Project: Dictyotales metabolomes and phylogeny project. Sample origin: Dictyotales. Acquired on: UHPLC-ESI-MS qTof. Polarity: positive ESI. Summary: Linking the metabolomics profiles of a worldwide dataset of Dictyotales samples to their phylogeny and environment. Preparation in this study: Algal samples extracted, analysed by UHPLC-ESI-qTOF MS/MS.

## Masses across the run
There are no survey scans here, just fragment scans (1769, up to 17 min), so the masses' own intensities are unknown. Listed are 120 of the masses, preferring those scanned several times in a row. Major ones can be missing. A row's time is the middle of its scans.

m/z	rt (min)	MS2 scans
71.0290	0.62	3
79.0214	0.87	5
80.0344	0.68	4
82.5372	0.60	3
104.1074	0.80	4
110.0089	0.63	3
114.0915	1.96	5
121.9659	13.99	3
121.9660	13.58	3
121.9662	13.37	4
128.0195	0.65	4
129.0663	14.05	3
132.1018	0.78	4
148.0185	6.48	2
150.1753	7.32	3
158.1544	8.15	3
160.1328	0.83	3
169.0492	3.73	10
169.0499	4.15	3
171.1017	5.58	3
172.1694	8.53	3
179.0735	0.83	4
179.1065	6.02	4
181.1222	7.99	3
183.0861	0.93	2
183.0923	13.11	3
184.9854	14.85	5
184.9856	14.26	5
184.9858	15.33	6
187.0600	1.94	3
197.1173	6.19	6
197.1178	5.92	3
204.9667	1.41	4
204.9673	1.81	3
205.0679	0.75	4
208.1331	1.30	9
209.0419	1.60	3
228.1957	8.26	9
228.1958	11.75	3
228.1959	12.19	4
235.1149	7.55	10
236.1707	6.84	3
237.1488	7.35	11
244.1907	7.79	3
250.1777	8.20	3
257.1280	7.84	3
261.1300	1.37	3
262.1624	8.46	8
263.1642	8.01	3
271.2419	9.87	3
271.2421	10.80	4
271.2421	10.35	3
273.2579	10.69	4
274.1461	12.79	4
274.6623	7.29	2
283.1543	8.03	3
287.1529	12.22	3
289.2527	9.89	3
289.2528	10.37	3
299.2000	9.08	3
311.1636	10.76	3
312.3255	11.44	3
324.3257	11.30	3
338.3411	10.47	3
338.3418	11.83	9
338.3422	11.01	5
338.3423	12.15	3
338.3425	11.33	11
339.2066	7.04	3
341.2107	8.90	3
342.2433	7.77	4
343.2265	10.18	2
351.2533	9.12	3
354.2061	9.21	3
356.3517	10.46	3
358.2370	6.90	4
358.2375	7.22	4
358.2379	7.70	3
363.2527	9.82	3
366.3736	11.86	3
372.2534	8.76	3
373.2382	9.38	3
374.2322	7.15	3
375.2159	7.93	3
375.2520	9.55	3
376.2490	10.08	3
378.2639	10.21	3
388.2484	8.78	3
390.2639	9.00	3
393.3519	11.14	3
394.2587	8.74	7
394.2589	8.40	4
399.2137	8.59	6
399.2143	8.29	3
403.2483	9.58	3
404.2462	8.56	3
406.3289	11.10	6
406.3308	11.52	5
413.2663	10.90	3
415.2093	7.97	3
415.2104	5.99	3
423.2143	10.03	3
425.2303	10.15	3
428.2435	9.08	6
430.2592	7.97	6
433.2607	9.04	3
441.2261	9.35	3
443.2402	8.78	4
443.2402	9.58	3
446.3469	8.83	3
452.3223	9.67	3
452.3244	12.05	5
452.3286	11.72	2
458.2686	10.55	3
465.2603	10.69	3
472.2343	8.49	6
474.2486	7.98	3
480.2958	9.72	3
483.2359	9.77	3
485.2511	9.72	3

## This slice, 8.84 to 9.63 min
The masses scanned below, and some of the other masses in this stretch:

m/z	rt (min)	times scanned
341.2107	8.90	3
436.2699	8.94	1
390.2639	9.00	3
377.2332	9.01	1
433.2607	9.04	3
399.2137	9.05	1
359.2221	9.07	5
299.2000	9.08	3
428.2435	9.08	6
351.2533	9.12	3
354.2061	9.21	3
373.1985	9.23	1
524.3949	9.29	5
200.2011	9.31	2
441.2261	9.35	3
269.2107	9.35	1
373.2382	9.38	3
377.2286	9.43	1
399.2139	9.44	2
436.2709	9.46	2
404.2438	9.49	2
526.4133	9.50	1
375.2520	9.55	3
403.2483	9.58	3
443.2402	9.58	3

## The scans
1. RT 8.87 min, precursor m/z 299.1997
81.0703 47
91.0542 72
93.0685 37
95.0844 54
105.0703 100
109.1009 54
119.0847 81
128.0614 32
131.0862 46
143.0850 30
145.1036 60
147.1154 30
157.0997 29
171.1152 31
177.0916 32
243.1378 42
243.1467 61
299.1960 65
Neutral losses: C4H8 to 243.1378. Small ions: 143.0850 C11H11+, 131.0862 C10H11+, 119.0847 C9H11+, 109.1009 C8H13+, 105.0703 C8H9+, 91.0542 C7H7+, 81.0703 C6H9+. Often a marker: 91.0542 (benzyl or tropylium); isomers are possible.

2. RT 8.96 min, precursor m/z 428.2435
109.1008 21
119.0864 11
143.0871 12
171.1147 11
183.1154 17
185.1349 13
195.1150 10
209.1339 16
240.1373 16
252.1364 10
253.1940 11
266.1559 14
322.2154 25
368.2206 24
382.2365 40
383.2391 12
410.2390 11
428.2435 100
Ion formula probably C25H34NO5+. Estimated probability 0.89.
Annotated peaks:
- 109.1008: C8H13+
- 119.0864: C9H11+
- 240.1373: C16H18NO+
- 252.1364: C14H20O4+•
- 253.1940: C19H25+
- 322.2154: C22H28NO+
- 368.2206: C23H30NO3+ (loss of C2H4O2)
- 382.2365: C24H32NO3+ (loss of CH2O2)
- 428.2435: C25H34NO5+ precursor

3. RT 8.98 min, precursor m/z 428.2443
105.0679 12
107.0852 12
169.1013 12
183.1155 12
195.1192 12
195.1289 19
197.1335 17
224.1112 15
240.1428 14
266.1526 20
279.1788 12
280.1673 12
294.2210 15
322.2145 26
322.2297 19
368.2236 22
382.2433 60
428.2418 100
Ion formula probably C25H34NO5+. A better scan would help confirm this.

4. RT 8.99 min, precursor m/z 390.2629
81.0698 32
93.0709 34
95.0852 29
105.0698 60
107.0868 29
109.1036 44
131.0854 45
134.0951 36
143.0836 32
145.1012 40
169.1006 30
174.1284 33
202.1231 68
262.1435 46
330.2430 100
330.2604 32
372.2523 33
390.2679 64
Neutral losses: H2O to 372.2523, C2H4O2 to 330.2430. Formula candidates: C23H36NO4+, score 0.88. The first would be C23H35NO4 as [M+H]+. Under C23H36NO4+: fragments: 372.2523 C23H34NO3+, 330.2430 C21H32NO2+, 262.1435 C15H20NO3+, 202.1231 C13H16NO+, 174.1284 C12H16N+, 169.1006 C13H13+, 145.1012 C11H13+, 131.0854 C10H11+, 105.0698 C8H9+, 95.0852 C7H11+, 81.0698 C6H9+.

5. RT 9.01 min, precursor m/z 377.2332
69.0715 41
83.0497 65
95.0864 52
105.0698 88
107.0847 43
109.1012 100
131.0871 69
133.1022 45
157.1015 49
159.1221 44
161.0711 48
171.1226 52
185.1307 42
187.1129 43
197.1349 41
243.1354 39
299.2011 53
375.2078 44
Likely formula C22H32O5 ([M+H]+, ion C22H33O5+).

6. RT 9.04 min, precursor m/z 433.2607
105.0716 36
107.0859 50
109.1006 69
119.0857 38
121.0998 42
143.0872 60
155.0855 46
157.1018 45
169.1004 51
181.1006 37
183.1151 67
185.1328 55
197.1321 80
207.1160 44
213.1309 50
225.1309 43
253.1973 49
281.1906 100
Ion formula C25H37O6+; adduct and structure open. Estimated probability 1.00.
Annotated peaks:
- 107.0859: C8H11+
- 109.1006: C8H13+
- 119.0857: C9H11+
- 155.0855: C12H11+
- 157.1018: C12H13+
- 169.1004: C13H13+
- 181.1006: C14H13+
- 185.1328: C14H17+
- 197.1321: C15H17+
- 207.1160: C16H15+
- 281.1906: C20H25O+

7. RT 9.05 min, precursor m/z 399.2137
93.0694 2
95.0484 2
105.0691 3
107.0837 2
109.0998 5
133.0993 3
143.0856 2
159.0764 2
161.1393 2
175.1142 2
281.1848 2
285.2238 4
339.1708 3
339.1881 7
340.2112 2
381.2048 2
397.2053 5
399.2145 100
Appears at about the same time as scan 5, and together they fit one molecule, C22H32O5, as [M+H]+ there and [M+Na]+ here. So this ion is probably C22H32NaO5+.

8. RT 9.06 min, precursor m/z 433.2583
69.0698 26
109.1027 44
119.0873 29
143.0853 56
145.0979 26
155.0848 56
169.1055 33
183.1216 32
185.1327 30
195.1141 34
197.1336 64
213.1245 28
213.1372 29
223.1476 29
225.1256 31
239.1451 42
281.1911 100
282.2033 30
Small ions: 155.0848 C12H11+, 143.0853 C11H11+, 69.0698 C5H9+.

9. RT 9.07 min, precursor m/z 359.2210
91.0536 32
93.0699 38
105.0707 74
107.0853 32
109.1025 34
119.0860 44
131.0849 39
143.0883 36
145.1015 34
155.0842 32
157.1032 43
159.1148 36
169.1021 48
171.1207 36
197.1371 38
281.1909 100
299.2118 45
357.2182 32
Ion formula C22H31O4+; adduct and structure open. Estimated probability 1.00.
Annotated peaks:
- 91.0536: C7H7+
- 93.0699: C7H9+
- 105.0707: C8H9+
- 107.0853: C8H11+
- 119.0860: C9H11+
- 131.0849: C10H11+
- 145.1015: C11H13+
- 169.1021: C13H13+
- 281.1909: C20H25O+ (loss of C2H6O3)

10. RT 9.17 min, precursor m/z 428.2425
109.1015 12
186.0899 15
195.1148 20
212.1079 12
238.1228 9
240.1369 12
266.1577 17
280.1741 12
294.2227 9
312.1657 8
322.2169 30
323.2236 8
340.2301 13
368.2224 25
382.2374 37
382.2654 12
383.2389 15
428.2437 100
Ion formula C25H34NO5+; adduct and structure open. Estimated probability 0.92.
Annotated peaks:
- 109.1015: C8H13+
- 212.1079: C14H14NO+
- 238.1228: C16H16NO+
- 240.1369: C16H18NO+
- 294.2227: C21H28N+
- 322.2169: C22H28NO+
- 323.2236: C22H29NO+•
- 368.2224: C23H30NO3+ (loss of C2H4O2)
- 382.2374: C24H32NO3+ (loss of CH2O2)
- 428.2437: C25H34NO5+ precursor

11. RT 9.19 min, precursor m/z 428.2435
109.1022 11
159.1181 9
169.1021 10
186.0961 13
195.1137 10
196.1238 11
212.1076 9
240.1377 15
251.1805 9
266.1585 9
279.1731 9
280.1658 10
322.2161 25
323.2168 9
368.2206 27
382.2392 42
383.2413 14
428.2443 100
Ion formula C25H34NO5+; adduct and structure open. Estimated probability 0.92.
Annotated peaks:
- 169.1021: C13H13+
- 196.1238: C15H16+•
- 212.1076: C14H14NO+
- 240.1377: C16H18NO+
- 251.1805: C19H23+
- 279.1731: C20H23O+
- 280.1658: C16H24O4+•
- 322.2161: C22H28NO+
- 368.2206: C23H30NO3+ (loss of C2H4O2)
- 382.2392: C24H32NO3+ (loss of CH2O2)
- 428.2443: C25H34NO5+ precursor

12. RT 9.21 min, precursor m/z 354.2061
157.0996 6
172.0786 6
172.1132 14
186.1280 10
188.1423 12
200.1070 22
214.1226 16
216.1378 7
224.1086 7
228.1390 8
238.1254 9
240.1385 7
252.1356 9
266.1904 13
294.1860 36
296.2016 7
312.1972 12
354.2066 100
Ion formula C22H28NO3+; adduct and structure open. Estimated probability 0.97.
Annotated peaks:
- 186.1280: C13H16N+
- 188.1423: C13H18N+
- 200.1070: C13H14NO+
- 214.1226: C14H16NO+
- 216.1378: C14H18NO+
- 228.1390: C15H18NO+
- 240.1385: C16H18NO+
- 266.1904: C19H24N+ (loss of C3H4O3)
- 294.1860: C20H24NO+ (loss of C2H4O2)
- 296.2016: C20H26NO+ (loss of C2H2O2)
- 312.1972: C20H26NO2+ (loss of C2H2O)
- 354.2066: C22H28NO3+ precursor

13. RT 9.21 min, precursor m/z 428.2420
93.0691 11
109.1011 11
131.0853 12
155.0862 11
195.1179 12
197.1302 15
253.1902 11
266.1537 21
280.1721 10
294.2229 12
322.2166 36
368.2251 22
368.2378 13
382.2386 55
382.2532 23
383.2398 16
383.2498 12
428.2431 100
Ion formula probably C25H34NO5+. Estimated probability 0.88.
Annotated peaks:
- 93.0691: C7H9+
- 109.1011: C8H13+
- 131.0853: C10H11+
- 155.0862: C12H11+
- 195.1179: C15H15+
- 266.1537: C18H20NO+
- 294.2229: C21H28N+
- 322.2166: C22H28NO+
- 382.2386: C24H32NO3+ (loss of CH2O2)
- 428.2431: C25H34NO5+ precursor

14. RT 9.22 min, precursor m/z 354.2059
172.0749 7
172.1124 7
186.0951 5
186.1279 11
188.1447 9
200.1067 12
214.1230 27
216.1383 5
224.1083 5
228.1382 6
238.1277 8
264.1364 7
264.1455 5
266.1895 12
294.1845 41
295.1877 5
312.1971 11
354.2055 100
Ion formula C22H28NO3+; adduct and structure open. Estimated probability 0.97.
Annotated peaks:
- 172.0749: C11H10NO+
- 172.1124: C12H14N+
- 186.1279: C13H16N+
- 200.1067: C13H14NO+
- 214.1230: C14H16NO+
- 216.1383: C14H18NO+
- 228.1382: C15H18NO+
- 266.1895: C19H24N+ (loss of C3H4O3)
- 294.1845: C20H24NO+ (loss of C2H4O2)
- 312.1971: C20H26NO2+ (loss of C2H2O)
- 354.2055: C22H28NO3+ precursor

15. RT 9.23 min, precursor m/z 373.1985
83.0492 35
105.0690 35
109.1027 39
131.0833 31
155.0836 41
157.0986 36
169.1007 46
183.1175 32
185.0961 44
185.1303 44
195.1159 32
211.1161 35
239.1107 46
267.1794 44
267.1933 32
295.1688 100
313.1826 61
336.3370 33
Ion formula probably C20H30NaO5+.

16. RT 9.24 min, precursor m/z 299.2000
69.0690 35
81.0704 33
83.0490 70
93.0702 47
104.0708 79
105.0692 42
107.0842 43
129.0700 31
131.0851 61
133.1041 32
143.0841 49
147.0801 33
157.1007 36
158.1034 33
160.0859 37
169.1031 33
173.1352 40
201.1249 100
Ion formula C20H27O2+; adduct and structure open.

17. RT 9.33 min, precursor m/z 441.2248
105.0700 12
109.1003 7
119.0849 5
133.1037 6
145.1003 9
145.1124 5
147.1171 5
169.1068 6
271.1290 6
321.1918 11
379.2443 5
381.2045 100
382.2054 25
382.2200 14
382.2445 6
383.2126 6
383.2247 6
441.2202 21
Ion formula C24H34NaO6+; adduct and structure open. Estimated probability 0.94.
Annotated peaks:
- 105.0700: C8H9+
- 109.1003: C8H13+
- 119.0849: C9H11+
- 145.1003: C11H13+
- 147.1171: C11H15+
- 271.1290: C15H20NaO3+
- 381.2045: C22H30NaO4+ (loss of C2H4O2)
- 441.2202: C24H34NaO6+ precursor

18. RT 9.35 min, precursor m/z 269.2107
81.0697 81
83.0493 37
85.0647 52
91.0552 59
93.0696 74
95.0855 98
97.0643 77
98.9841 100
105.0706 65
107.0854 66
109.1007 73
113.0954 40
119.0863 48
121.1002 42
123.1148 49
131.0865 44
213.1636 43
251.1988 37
Ion formula probably C16H29O3+. Estimated probability 0.84.
Annotated peaks:
- 81.0697: C6H9+
- 83.0493: C5H7O+
- 85.0647: C5H9O+
- 93.0696: C7H9+
- 95.0855: C7H11+
- 97.0643: C6H9O+
- 105.0706: C8H9+
- 107.0854: C8H11+
- 109.1007: C8H13+
- 113.0954: C7H13O+
- 119.0863: C9H11+
- 131.0865: C10H11+

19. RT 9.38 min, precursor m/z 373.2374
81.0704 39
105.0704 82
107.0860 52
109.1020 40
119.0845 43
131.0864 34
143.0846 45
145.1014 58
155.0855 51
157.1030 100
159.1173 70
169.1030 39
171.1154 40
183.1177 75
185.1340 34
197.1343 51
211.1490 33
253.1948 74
Likely formula C23H32O4 ([M+H]+, ion C23H33O4+). Estimated probability 0.80.
Annotated peaks:
- 81.0704: C6H9+
- 105.0704: C8H9+
- 107.0860: C8H11+
- 109.1020: C8H13+
- 131.0864: C10H11+
- 143.0846: C11H11+
- 145.1014: C11H13+
- 155.0855: C12H11+
- 159.1173: C12H15+
- 183.1177: C14H15+
- 211.1490: C16H19+
- 253.1948: C19H25+

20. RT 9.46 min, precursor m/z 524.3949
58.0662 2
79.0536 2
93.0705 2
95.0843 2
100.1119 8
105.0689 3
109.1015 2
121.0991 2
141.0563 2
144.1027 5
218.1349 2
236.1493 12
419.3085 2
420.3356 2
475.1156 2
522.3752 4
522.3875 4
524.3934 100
lyso-DGTS or lyso-DGTA betaine lipid; LDGTS 20:3; C30H53NO6; [M+H]+. The chain is known only by its carbons and double bonds.
Annotated peaks:
- 79.0536: C6H7+
- 93.0705: C7H9+
- 100.1119: C6H14N+
- 105.0689: C8H9+
- 109.1015: C8H13+
- 144.1027: C7H14NO2+
- 236.1493: C10H22NO5+
- 524.3934: C30H54NO6+ precursor

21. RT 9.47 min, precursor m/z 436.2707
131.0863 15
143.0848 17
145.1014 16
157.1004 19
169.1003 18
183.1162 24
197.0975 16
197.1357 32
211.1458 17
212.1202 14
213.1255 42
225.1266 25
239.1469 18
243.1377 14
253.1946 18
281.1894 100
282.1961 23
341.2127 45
Small ions: 169.1003 C13H13+, 157.1004 C12H13+, 145.1014 C11H13+, 143.0848 C11H11+, 131.0863 C10H11+.

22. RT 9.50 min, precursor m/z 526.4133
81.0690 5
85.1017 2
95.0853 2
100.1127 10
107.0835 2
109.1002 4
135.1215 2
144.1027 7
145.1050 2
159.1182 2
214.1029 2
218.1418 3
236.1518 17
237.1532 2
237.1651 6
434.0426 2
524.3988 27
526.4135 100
Small ions: 144.1027 C7H14NO2+, 109.1002 C8H13+, 100.1127 C6H14N+, 95.0853 C7H11+, 85.1017 C6H13+, 81.0690 C6H9+.

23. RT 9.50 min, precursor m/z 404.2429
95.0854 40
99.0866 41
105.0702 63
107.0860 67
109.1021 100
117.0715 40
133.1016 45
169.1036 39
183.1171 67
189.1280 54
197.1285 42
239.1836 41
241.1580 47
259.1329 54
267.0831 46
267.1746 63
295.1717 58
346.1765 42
Ion formula probably C23H34NO5+.

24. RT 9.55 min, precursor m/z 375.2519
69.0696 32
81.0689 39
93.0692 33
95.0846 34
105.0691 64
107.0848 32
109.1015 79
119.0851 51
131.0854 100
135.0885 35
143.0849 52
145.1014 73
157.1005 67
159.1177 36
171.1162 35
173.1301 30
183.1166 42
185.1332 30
Likely formula C23H34O4 ([M+H]+, ion C23H35O4+). Estimated probability 0.76.
Annotated peaks:
- 69.0696: C5H9+
- 93.0692: C7H9+
- 95.0846: C7H11+
- 105.0691: C8H9+
- 107.0848: C8H11+
- 109.1015: C8H13+
- 119.0851: C9H11+
- 131.0854: C10H11+
- 143.0849: C11H11+
- 145.1014: C11H13+
- 157.1005: C12H13+
- 159.1177: C12H15+
- 171.1162: C13H15+
- 183.1166: C14H15+
- 185.1332: C14H17+

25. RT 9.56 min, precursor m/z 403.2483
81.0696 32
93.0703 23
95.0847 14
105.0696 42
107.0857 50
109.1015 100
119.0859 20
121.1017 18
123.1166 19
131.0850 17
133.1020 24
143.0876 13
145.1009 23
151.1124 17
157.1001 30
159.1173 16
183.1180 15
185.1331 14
Likely formula C24H34O5 ([M+H]+, ion C24H35O5+). Estimated probability 0.84.
Annotated peaks:
- 81.0696: C6H9+
- 93.0703: C7H9+
- 95.0847: C7H11+
- 105.0696: C8H9+
- 107.0857: C8H11+
- 109.1015: C8H13+
- 119.0859: C9H11+
- 121.1017: C9H13+
- 123.1166: C9H15+
- 131.0850: C10H11+
- 133.1020: C10H13+
- 145.1009: C11H13+
- 151.1124: C10H15O+
- 159.1173: C12H15+
- 185.1331: C14H17+

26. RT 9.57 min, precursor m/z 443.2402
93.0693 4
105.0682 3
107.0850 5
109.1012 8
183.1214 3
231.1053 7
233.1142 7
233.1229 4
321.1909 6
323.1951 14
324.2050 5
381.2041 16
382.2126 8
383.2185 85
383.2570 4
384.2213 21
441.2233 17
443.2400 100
Likely formula C24H36O6 ([M+Na]+, ion C24H36NaO6+). Estimated probability 0.73.
Annotated peaks:
- 93.0693: C7H9+
- 107.0850: C8H11+
- 109.1012: C8H13+
- 233.1142: C12H18NaO3+
- 383.2185: C22H32NaO4+ (loss of C2H4O2)
- 443.2400: C24H36NaO6+ precursor

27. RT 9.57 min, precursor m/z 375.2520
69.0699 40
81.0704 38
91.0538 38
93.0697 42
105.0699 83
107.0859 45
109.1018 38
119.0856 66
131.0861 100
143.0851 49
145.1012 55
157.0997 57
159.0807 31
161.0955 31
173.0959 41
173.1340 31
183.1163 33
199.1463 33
Likely formula C23H34O4 ([M+H]+, ion C23H35O4+). Estimated probability 0.90.
Annotated peaks:
- 69.0699: C5H9+
- 81.0704: C6H9+
- 91.0538: C7H7+
- 93.0697: C7H9+
- 105.0699: C8H9+
- 107.0859: C8H11+
- 109.1018: C8H13+
- 119.0856: C9H11+
- 131.0861: C10H11+
- 143.0851: C11H11+
- 145.1012: C11H13+
- 159.0807: C11H11O+
- 161.0955: C11H13O+
- 173.0959: C12H13O+
- 183.1163: C14H15+

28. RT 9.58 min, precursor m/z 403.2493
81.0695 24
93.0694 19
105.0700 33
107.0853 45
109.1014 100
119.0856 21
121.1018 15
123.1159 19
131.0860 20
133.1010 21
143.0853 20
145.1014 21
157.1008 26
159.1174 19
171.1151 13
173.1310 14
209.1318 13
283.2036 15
Likely formula C24H34O5 ([M+H]+, ion C24H35O5+). Estimated probability 0.84.
Annotated peaks:
- 81.0695: C6H9+
- 93.0694: C7H9+
- 105.0700: C8H9+
- 107.0853: C8H11+
- 109.1014: C8H13+
- 119.0856: C9H11+
- 121.1018: C9H13+
- 123.1159: C9H15+
- 131.0860: C10H11+
- 133.1010: C10H13+
- 143.0853: C11H11+
- 145.1014: C11H13+
- 157.1008: C12H13+
- 159.1174: C12H15+
- 209.1318: C16H17+

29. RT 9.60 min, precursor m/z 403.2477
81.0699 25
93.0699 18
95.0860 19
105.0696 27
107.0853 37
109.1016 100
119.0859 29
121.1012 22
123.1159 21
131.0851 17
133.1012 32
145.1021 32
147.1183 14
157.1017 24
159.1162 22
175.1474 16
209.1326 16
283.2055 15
Likely formula C24H34O5 ([M+H]+, ion C24H35O5+). Estimated probability 0.84.
Annotated peaks:
- 81.0699: C6H9+
- 93.0699: C7H9+
- 95.0860: C7H11+
- 105.0696: C8H9+
- 107.0853: C8H11+
- 109.1016: C8H13+
- 119.0859: C9H11+
- 121.1012: C9H13+
- 123.1159: C9H15+
- 131.0851: C10H11+
- 133.1012: C10H13+
- 145.1021: C11H13+
- 157.1017: C12H13+
- 159.1162: C12H15+
- 175.1474: C13H19+
- 209.1326: C16H17+
- 283.2055: C20H27O+

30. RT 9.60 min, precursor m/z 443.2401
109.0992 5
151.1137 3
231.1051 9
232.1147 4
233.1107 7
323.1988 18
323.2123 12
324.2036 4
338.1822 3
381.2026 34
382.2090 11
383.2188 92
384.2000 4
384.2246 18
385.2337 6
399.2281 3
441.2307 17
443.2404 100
Ion formula C24H36NaO6+; adduct and structure open. A better scan would help confirm this. Estimated probability 0.97.
Annotated peaks:
- 381.2026: C22H30NaO4+ (loss of C2H6O2)
- 383.2188: C22H32NaO4+ (loss of C2H4O2)
- 385.2337: C22H34NaO4+ (loss of C2H2O2)
- 443.2404: C24H36NaO6+ precursor

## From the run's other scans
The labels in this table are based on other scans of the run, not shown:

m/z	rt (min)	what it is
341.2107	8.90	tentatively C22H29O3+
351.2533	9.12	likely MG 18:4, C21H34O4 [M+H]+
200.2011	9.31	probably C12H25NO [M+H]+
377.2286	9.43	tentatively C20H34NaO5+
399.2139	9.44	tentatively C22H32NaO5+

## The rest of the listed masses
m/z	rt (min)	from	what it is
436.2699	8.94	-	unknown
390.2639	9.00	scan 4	unknown
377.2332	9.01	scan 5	probably C22H32O5 [M+H]+
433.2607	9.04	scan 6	C25H37O6+
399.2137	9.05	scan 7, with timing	probably [M+Na]+ of the molecule that gives 377.2332 (C22H32O5)
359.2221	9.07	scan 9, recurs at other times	C22H31O4+ (perhaps background, or a peak's tail)
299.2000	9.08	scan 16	probably C20H27O2+
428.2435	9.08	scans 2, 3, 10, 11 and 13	tentatively C25H34NO5+
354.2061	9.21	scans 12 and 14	C22H28NO3+
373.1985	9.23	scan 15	tentatively C20H30NaO5+
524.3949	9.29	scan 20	LDGTS 20:3, C30H53NO6 [M+H]+
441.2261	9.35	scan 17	C24H34NaO6+
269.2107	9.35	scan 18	tentatively C16H29O3+
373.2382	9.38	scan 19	probably C23H32O4 [M+H]+
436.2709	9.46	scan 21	unknown
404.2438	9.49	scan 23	tentatively C23H34NO5+
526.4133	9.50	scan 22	unknown
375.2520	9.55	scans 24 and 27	probably C23H34O4 [M+H]+
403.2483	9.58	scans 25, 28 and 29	probably C24H34O5 [M+H]+
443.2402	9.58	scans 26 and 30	probably C24H36O6 [M+Na]+

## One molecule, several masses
- At 9.01 min, 2 masses probably come from one molecule, C22H32O5: 377.2332 [M+H]+ and 399.2137 [M+Na]+.